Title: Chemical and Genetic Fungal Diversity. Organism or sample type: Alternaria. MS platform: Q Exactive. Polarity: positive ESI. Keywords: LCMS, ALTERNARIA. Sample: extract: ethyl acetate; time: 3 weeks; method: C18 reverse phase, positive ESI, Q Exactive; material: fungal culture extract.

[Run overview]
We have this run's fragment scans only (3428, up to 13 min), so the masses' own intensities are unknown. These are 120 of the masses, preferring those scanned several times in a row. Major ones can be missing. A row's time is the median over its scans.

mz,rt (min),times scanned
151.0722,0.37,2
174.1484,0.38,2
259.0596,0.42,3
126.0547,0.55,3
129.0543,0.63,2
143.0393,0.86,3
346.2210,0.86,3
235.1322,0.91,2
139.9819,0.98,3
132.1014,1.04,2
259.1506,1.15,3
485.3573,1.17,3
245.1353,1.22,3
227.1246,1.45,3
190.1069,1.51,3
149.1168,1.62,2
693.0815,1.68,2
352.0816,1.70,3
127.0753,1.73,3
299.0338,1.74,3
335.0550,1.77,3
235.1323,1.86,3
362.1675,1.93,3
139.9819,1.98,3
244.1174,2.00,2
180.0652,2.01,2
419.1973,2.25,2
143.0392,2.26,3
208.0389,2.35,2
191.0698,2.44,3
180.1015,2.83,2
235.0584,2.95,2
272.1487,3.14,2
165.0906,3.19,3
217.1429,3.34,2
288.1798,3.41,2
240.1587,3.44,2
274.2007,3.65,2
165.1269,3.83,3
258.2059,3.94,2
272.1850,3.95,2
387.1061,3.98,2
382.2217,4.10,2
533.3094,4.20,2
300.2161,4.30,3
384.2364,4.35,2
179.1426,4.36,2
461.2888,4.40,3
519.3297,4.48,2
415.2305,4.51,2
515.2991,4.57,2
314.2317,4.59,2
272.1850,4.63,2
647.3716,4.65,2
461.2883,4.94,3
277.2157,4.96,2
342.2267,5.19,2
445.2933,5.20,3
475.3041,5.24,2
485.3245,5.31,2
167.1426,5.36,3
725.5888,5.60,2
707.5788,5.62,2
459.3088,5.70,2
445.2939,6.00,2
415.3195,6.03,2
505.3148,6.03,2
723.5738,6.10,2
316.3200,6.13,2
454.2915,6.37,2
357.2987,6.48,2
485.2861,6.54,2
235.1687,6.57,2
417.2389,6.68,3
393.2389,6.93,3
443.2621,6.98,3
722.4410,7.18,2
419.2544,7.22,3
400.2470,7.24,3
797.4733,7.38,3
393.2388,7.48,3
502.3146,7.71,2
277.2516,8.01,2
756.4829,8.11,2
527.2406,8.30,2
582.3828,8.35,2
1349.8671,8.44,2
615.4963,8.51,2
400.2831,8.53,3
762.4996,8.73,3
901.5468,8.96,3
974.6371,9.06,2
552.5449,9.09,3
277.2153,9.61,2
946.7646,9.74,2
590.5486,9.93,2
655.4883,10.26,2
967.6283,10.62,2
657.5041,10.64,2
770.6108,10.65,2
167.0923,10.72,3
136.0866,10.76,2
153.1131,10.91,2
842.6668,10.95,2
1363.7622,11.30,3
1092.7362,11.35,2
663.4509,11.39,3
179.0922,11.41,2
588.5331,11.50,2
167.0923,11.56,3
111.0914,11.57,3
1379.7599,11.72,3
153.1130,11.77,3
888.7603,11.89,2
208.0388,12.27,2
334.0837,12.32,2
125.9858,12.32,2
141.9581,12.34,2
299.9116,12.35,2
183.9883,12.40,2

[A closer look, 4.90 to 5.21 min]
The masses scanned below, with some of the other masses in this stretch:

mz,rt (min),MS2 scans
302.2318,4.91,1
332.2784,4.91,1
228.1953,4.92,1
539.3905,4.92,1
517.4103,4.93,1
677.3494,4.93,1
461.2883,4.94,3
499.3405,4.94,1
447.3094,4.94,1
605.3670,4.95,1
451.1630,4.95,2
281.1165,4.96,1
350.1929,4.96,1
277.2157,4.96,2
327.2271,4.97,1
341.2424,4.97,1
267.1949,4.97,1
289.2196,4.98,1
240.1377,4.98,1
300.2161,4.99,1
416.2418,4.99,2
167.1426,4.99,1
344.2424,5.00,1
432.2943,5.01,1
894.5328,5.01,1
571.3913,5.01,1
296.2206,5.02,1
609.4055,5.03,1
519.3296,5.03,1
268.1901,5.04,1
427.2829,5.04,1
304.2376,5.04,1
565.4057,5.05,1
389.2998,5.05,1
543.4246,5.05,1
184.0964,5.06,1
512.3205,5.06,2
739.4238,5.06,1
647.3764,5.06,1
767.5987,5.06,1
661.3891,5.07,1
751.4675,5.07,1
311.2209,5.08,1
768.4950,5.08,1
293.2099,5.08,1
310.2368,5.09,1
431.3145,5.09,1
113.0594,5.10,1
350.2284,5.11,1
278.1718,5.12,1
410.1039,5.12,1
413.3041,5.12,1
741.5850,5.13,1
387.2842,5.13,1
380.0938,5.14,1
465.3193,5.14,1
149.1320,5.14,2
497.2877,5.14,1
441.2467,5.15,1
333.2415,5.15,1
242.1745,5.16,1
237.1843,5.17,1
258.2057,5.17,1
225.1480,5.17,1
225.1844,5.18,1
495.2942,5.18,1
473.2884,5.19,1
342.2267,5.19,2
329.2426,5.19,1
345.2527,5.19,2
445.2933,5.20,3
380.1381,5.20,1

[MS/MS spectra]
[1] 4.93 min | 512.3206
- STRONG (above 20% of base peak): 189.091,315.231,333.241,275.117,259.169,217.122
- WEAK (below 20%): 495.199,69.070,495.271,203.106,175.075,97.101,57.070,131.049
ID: C27H46NO8+; most likely C27H42O8 as [M+NH4]+. No structure assigned.
Peak assignments: 57.070: C4H9+; 69.070: C5H9+; 97.101: C7H13+; 131.049: C9H7O+; 175.075: C11H11O2+; 189.091: C12H13O2+; 203.106: C13H15O2+; 217.122: C14H17O2+; 259.169: C17H23O2+; 315.231: C21H31O2+; 333.241: C21H33O3+

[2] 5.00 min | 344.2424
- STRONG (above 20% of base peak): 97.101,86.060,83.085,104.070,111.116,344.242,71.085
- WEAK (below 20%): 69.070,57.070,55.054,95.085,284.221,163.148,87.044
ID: The ion is C18H34NO5+.
Peak assignments: 55.054: C4H7+; 57.070: C4H9+; 69.070: C5H9+; 71.085: C5H11+; 83.085: C6H11+; 86.060: C4H8NO+; 87.044: C4H7O2+; 95.085: C7H11+; 97.101: C7H13+; 104.070: C4H10NO2+; 111.116: C8H15+; 163.148: C12H19+; 284.221: C16H30NO3+; 344.242: C18H34NO5+ (precursor)

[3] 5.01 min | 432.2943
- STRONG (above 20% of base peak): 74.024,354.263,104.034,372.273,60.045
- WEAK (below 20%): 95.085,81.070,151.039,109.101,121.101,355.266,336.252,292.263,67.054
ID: C22H42NO7+; most likely C22H41NO7 as [M+H]+. No structure assigned.
Peak assignments: 60.045: C2H6NO+; 67.054: C5H7+; 74.024: C2H4NO2+; 81.070: C6H9+; 95.085: C7H11+; 104.034: C3H6NO3+; 109.101: C8H13+; 151.039: C8H7O3+; 292.263: C19H34NO+; 336.252: C20H34NO3+; 354.263: C20H36NO4+; 372.273: C20H38NO5+
Candidates for C22H41NO7 [M+H]+, with the chance of each: 21% Sphingofungin C, CCCCCCC(O)CCCCCCC=CC(OC(C)=O)C(O)C(O)C(N)C(=O)O; 4% 4-acetyloxy-2-amino-3,5,14-trihydroxyicos-6-enoic acid, CCCCCCC(O)CCCCCCC=CC(O)C(OC(C)=O)C(O)C(N)C(=O)O; 75% other

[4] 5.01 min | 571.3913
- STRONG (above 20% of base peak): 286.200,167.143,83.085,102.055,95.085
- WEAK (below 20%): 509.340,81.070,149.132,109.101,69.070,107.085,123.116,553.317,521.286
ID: The ion at 286.200 would be the monomer if this is a proton-bound dimer. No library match. No formula scored well. By mass alone: 167.143 C11H19O+, 149.132 C11H17+, 109.101 C8H13+, 107.085 C8H11+, 102.055 C4H8NO2+, 95.085 C7H11+, 83.085 C6H11+, 81.070 C6H9+, 69.070 C5H9+.

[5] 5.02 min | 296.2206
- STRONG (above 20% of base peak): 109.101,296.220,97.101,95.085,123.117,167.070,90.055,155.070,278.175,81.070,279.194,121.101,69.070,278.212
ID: The ion is C17H30NO3+.
Peak assignments: 69.070: C5H9+; 81.070: C6H9+; 90.055: C3H8NO2+; 95.085: C7H11+; 97.101: C7H13+; 109.101: C8H13+; 155.070: C8H11O3+; 167.070: C9H11O3+; 278.212: C17H28NO2+; 279.194: C17H27O3+; 296.220: C17H30NO3+ (precursor)

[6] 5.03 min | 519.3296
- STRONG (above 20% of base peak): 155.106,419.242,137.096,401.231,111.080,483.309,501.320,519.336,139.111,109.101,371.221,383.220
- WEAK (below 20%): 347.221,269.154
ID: The ion is C30H47O7+.
Peak assignments: 109.101: C8H13+; 111.080: C7H11O+; 137.096: C9H13O+; 139.111: C9H15O+; 155.106: C9H15O2+; 347.221: C21H31O4+; 371.221: C23H31O4+; 401.231: C24H33O5+; 419.242: C24H35O6+; 483.309: C30H43O5+; 501.320: C30H45O6+

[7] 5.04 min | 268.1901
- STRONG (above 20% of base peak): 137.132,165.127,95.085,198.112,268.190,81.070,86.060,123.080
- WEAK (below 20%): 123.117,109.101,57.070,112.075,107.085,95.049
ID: The ion is C15H26NO3+.
Peak assignments: 57.070: C4H9+; 81.070: C6H9+; 86.060: C4H8NO+; 95.049: C6H7O+; 95.085: C7H11+; 107.085: C8H11+; 109.101: C8H13+; 112.075: C6H10NO+; 123.080: C8H11O+; 137.132: C10H17+; 165.127: C11H17O+; 198.112: C10H16NO3+; 268.190: C15H26NO3+ (precursor)

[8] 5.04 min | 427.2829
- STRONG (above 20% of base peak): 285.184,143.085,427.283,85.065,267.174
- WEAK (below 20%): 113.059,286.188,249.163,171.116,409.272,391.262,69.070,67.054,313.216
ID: The ion is C27H39O4+.
Peak assignments: 67.054: C5H7+; 69.070: C5H9+; 85.065: C5H9O+; 113.059: C6H9O2+; 143.085: C11H11+; 171.116: C13H15+; 249.163: C19H21+; 267.174: C19H23O+; 285.184: C19H25O2+; 313.216: C21H29O2+; 391.262: C27H35O2+; 409.272: C27H37O3+; 427.283: C27H39O4+ (precursor)

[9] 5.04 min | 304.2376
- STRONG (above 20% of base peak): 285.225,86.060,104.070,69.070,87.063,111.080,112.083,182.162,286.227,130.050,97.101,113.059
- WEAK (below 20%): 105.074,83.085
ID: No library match. No formula scored well. By mass alone: 111.080 C7H11O+, 104.070 C4H10NO2+, 97.101 C7H13+, 86.060 C4H8NO+, 83.085 C6H11+, 69.070 C5H9+.

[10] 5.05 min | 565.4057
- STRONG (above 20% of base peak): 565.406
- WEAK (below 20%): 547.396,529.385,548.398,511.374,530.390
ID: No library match. No formula scored well. Precursor loses H2O to 547.396, 2 H2O to 529.385, 3 H2O to 511.374.

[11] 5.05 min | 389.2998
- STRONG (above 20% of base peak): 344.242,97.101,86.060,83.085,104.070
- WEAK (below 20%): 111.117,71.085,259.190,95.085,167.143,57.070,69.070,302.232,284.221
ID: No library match. Candidate ion formulas, none certain: C20H41N2O5+ 0.65. The first would be C20H40N2O5 as [M+H]+. Under C20H41N2O5+: fragment formulas: 344.242 C18H34NO5+, 302.232 C16H32NO4+, 284.221 C16H30NO3+, 259.190 C14H27O4+, 167.143 C11H19O+, 111.117 C8H15+, 104.070 C4H10NO2+, 97.101 C7H13+, 95.085 C7H11+, 86.060 C4H8NO+, 83.085 C6H11+, 71.085 C5H11+, 69.070 C5H9+, 57.070 C4H9+. Precursor loses C2H7N to 344.242.

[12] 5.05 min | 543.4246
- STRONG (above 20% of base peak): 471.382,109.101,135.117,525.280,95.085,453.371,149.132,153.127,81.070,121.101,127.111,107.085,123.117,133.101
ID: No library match. Candidate ion formulas, none certain: C31H59O7+ 0.75; C32H55N4O3+ 0.14. The first would be C31H58O7 as [M+H]+. Under C31H59O7+: assigned ions: 471.382 C31H51O3+, 453.371 C31H49O2+, 153.127 C10H17O+, 149.132 C11H17+, 135.117 C10H15+, 133.101 C10H13+, 127.111 C8H15O+, 109.101 C8H13+, 107.085 C8H11+, 95.085 C7H11+, 81.070 C6H9+.

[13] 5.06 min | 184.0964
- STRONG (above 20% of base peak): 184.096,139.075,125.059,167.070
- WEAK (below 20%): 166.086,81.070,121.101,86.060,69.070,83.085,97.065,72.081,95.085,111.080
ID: The ion is C9H14NO3+.
Peak assignments: 69.070: C5H9+; 72.081: C4H10N+; 81.070: C6H9+; 83.085: C6H11+; 86.060: C4H8NO+; 95.085: C7H11+; 97.065: C6H9O+; 111.080: C7H11O+; 125.059: C7H9O2+; 139.075: C8H11O2+; 166.086: C9H12NO2+; 167.070: C9H11O3+; 184.096: C9H14NO3+ (precursor)

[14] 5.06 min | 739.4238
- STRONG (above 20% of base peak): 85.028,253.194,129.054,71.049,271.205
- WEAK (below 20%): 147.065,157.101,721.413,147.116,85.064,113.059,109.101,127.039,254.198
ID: Tentatively CC1OC(OC2C(OC3CCC4(C)C(=CCC5C4CCC4(C)C5CC5OC6(CCC(CO)CO6)C(C)C54)C3)OC(CO)C(O)C2O)C(O)C(O)C1O or a related isomer (C39H62O13, [M+H]+).
Peak assignments: 71.049: C4H7O+; 85.028: C4H5O2+; 85.064: C5H9O+; 109.101: C8H13+; 113.059: C6H9O2+; 127.039: C6H7O3+; 129.054: C6H9O3+; 147.065: C6H11O4+; 147.116: C11H15+; 157.101: C12H13+; 253.194: C19H25+; 271.205: C19H27O+; 721.413: C39H61O12+

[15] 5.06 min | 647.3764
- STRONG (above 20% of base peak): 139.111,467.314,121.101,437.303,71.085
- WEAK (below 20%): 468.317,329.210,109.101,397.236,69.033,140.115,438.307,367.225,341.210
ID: C36H55O10+; most likely C36H54O10 as [M+H]+. No structure assigned.
Peak assignments: 69.033: C4H5O+; 71.085: C5H11+; 109.101: C8H13+; 139.111: C9H15O+; 329.210: C21H29O3+; 341.210: C22H29O3+; 367.225: C24H31O3+; 397.236: C25H33O4+; 437.303: C29H41O3+; 467.314: C30H43O4+

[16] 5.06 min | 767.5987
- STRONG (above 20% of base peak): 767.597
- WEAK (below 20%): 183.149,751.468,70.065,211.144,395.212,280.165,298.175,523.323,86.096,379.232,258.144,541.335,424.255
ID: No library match. No formula scored well. By mass alone: 86.096 C5H12N+, 70.065 C4H8N+.

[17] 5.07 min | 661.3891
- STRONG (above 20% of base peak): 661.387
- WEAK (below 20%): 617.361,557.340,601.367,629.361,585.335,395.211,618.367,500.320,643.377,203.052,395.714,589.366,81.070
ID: C31H54N6NaO8+; most likely C31H54N6O8 as [M+Na]+. No structure assigned.
Peak assignments: 81.070: C6H9+; 395.211: C13H32N4NaO8+; 557.340: C27H46N6NaO5+; 585.335: C28H46N6NaO6+; 589.366: C28H50N6NaO6+; 601.367: C29H50N6NaO6+; 617.361: C29H50N6NaO7+; 629.361: C30H50N6NaO7+; 643.377: C31H52N6NaO7+; 661.387: C31H54N6NaO8+ (precursor)

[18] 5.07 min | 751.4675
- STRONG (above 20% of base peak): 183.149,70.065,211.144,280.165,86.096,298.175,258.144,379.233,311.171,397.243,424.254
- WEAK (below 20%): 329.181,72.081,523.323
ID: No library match. No formula scored well. By mass alone: 86.096 C5H12N+, 72.081 C4H10N+, 70.065 C4H8N+.

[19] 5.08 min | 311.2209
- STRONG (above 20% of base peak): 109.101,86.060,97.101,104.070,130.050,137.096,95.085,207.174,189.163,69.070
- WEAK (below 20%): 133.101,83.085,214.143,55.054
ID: C18H31O4+; most likely C18H30O4 as [M+H]+. No structure assigned.
Peak assignments: 55.054: C4H7+; 69.070: C5H9+; 83.085: C6H11+; 95.085: C7H11+; 97.101: C7H13+; 109.101: C8H13+; 133.101: C10H13+; 137.096: C9H13O+; 189.163: C14H21+; 207.174: C14H23O+

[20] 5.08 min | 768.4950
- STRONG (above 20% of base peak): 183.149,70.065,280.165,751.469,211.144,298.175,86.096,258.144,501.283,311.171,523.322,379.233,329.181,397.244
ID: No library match. No formula scored well. Precursor loses NH3 to 751.469. By mass alone: 86.096 C5H12N+, 70.065 C4H8N+.

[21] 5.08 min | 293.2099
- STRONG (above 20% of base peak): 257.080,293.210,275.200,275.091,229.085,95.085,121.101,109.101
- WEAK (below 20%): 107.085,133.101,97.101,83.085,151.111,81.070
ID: Appears at about the same time as scan 19, and together they fit one molecule, C18H30O4, as [M+H]+ there and [M+H-H2O]+ here. The ion is then C18H29O3+.
Peak assignments: 81.070: C6H9+; 83.085: C6H11+; 95.085: C7H11+; 97.101: C7H13+; 107.085: C8H11+; 109.101: C8H13+; 133.101: C10H13+; 151.111: C10H15O+; 275.200: C18H27O2+; 293.210: C18H29O3+ (precursor)

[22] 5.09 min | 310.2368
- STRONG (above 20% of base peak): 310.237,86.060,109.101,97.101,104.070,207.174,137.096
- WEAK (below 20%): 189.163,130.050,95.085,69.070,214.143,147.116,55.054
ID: The ion is C18H32NO3+.
Peak assignments: 55.054: C4H7+; 69.070: C5H9+; 86.060: C4H8NO+; 95.085: C7H11+; 97.101: C7H13+; 104.070: C4H10NO2+; 109.101: C8H13+; 130.050: C5H8NO3+; 137.096: C9H13O+; 147.116: C11H15+; 189.163: C14H21+; 207.174: C14H23O+; 214.143: C11H20NO3+; 310.237: C18H32NO3+ (precursor)

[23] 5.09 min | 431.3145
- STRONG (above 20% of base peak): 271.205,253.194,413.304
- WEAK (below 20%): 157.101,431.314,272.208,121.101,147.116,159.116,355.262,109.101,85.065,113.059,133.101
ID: The ion is C27H43O4+.
Peak assignments: 85.065: C5H9O+; 109.101: C8H13+; 113.059: C6H9O2+; 133.101: C10H13+; 147.116: C11H15+; 157.101: C12H13+; 159.116: C12H15+; 253.194: C19H25+; 271.205: C19H27O+; 355.262: C24H35O2+; 413.304: C27H41O3+; 431.314: C27H43O4+ (precursor)

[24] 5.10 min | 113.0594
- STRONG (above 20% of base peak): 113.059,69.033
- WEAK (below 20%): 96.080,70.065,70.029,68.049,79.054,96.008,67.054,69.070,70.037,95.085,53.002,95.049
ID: Tentatively (Hydroxyethyl)methacrylate, C=C(C)C(=O)OCCO (C6H10O3, [M+H-H2O]+).
Peak assignments: 69.033: C4H5O+; 113.059: C6H9O2+ (precursor)
Candidates for C6H10O3 [M+H-H2O]+, with the chance of each: 67% (Hydroxyethyl)methacrylate, C=C(C)C(=O)OCCO; 33% other

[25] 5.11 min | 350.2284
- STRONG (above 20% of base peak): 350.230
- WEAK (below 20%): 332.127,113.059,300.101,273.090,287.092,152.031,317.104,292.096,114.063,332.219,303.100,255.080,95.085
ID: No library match. No formula scored well. Precursor loses H2O to 332.219. By mass alone: 113.059 C6H9O2+, 95.085 C7H11+.

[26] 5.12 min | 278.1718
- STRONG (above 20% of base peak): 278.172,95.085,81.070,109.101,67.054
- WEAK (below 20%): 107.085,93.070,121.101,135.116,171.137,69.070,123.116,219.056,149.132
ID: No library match. No formula scored well. By mass alone: 171.137 C10H19O2+, 149.132 C11H17+, 135.116 C10H15+, 109.101 C8H13+, 107.085 C8H11+, 95.085 C7H11+, 93.070 C7H9+, 81.070 C6H9+, 69.070 C5H9+, 67.054 C5H7+.

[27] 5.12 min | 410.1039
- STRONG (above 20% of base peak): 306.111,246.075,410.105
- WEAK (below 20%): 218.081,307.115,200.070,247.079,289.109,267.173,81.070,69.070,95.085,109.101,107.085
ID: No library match. Candidate ion formulas, none certain: C22H20NO5S+ 0.71. Under C22H20NO5S+: fragments: 306.111 C19H16NO3+, 246.075 C13H12NO4+, 218.081 C12H12NO3+, 200.070 C12H10NO2+.

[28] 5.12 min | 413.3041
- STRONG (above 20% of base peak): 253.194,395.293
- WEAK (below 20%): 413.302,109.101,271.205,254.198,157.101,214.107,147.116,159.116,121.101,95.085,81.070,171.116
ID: The ion is C27H41O3+. Class: Steroids and steroid derivatives.
Peak assignments: 81.070: C6H9+; 95.085: C7H11+; 109.101: C8H13+; 147.116: C11H15+; 157.101: C12H13+; 159.116: C12H15+; 171.116: C13H15+; 253.194: C19H25+; 271.205: C19H27O+; 395.293: C27H39O2+; 413.302: C27H41O3+ (precursor)

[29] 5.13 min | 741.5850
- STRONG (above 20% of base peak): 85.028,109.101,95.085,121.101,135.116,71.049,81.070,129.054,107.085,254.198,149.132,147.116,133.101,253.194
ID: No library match. Candidate ion formulas, none certain: C43H81O9+ 0.88. The first would be C43H80O9 as [M+H]+. Under C43H81O9+: assigned ions: 253.194 C19H25+, 149.132 C11H17+, 147.116 C11H15+, 135.116 C10H15+, 133.101 C10H13+, 129.054 C6H9O3+, 109.101 C8H13+, 107.085 C8H11+, 95.085 C7H11+, 85.028 C4H5O2+, 81.070 C6H9+, 71.049 C4H7O+.

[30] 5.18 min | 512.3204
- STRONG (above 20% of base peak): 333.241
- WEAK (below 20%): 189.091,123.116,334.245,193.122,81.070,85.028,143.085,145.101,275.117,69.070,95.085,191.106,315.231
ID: C27H46NO8+; most likely C27H42O8 as [M+NH4]+. No structure assigned.
Peak assignments: 81.070: C6H9+; 85.028: C4H5O2+; 143.085: C11H11+; 189.091: C12H13O2+; 193.122: C12H17O2+; 333.241: C21H33O3+

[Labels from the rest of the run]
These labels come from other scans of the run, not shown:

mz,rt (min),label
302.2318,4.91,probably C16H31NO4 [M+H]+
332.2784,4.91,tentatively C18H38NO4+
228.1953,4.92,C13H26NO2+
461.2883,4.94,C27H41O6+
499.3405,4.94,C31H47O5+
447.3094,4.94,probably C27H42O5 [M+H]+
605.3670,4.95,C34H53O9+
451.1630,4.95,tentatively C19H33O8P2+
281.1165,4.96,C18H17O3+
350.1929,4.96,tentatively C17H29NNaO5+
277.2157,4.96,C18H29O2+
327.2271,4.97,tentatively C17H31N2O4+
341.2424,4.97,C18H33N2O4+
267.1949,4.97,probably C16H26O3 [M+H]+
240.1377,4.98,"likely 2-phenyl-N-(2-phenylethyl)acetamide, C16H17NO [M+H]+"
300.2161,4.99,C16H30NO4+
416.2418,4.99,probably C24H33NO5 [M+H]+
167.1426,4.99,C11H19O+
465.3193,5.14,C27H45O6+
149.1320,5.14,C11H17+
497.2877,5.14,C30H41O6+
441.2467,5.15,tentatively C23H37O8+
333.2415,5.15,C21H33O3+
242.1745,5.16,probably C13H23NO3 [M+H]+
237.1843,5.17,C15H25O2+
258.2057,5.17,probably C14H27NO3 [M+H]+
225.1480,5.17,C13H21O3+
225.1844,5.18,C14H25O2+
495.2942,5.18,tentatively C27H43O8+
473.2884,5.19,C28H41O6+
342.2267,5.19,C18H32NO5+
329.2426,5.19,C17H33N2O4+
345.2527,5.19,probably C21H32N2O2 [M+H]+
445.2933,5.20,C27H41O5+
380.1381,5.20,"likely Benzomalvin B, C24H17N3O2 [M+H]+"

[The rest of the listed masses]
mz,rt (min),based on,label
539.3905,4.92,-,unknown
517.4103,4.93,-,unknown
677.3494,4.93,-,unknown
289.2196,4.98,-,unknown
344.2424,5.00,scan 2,C18H34NO5+
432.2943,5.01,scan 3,probably C22H41NO7 [M+H]+
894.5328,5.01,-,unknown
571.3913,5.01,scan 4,unknown
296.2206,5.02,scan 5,C17H30NO3+
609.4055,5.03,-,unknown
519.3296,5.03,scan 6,C30H47O7+
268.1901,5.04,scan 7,C15H26NO3+
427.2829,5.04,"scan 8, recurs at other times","C27H39O4+ (perhaps background, or a peak's tail)"
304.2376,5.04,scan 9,unknown
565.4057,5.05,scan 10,unknown
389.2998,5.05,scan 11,unknown
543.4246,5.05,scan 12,unknown
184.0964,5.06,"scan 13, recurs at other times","C9H14NO3+ (perhaps background, or a peak's tail)"
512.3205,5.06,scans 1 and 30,probably C27H42O8 [M+NH4]+
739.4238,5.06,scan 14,"tentatively CC1OC(OC2C(OC3CCC4(C)C(=CCC5C4CCC4(C)C5CC5OC6(CCC(CO)CO6)C(C)C54)C3)OC(CO)C(O)C2O)C(O)C(O)C1O or an isomer, C39H62O13 [M+H]+"
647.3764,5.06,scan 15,probably C36H54O10 [M+H]+
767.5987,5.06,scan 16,unknown
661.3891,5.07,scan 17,probably C31H54N6O8 [M+Na]+
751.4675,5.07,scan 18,unknown
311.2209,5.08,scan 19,probably C18H30O4 [M+H]+
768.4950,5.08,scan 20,unknown
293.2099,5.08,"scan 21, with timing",probably [M+H-H2O]+ of the molecule that gives 311.2209 (C18H30O4)
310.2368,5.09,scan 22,C18H32NO3+
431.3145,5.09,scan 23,C27H43O4+
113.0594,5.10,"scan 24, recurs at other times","tentatively (Hydroxyethyl)methacrylate, C6H10O3 [M+H-H2O]+, usually a lab contaminant (perhaps background, or a peak's tail)"
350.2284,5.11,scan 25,unknown
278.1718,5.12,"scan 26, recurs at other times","unknown (perhaps background, or a peak's tail)"
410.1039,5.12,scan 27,unknown
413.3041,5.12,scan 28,C27H41O3+
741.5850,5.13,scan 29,unknown
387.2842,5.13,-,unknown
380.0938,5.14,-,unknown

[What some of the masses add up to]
- At 5.08 min, 2 masses probably come from one molecule, C18H30O4: 311.2209 [M+H]+ and 293.2099 [M+H-H2O]+.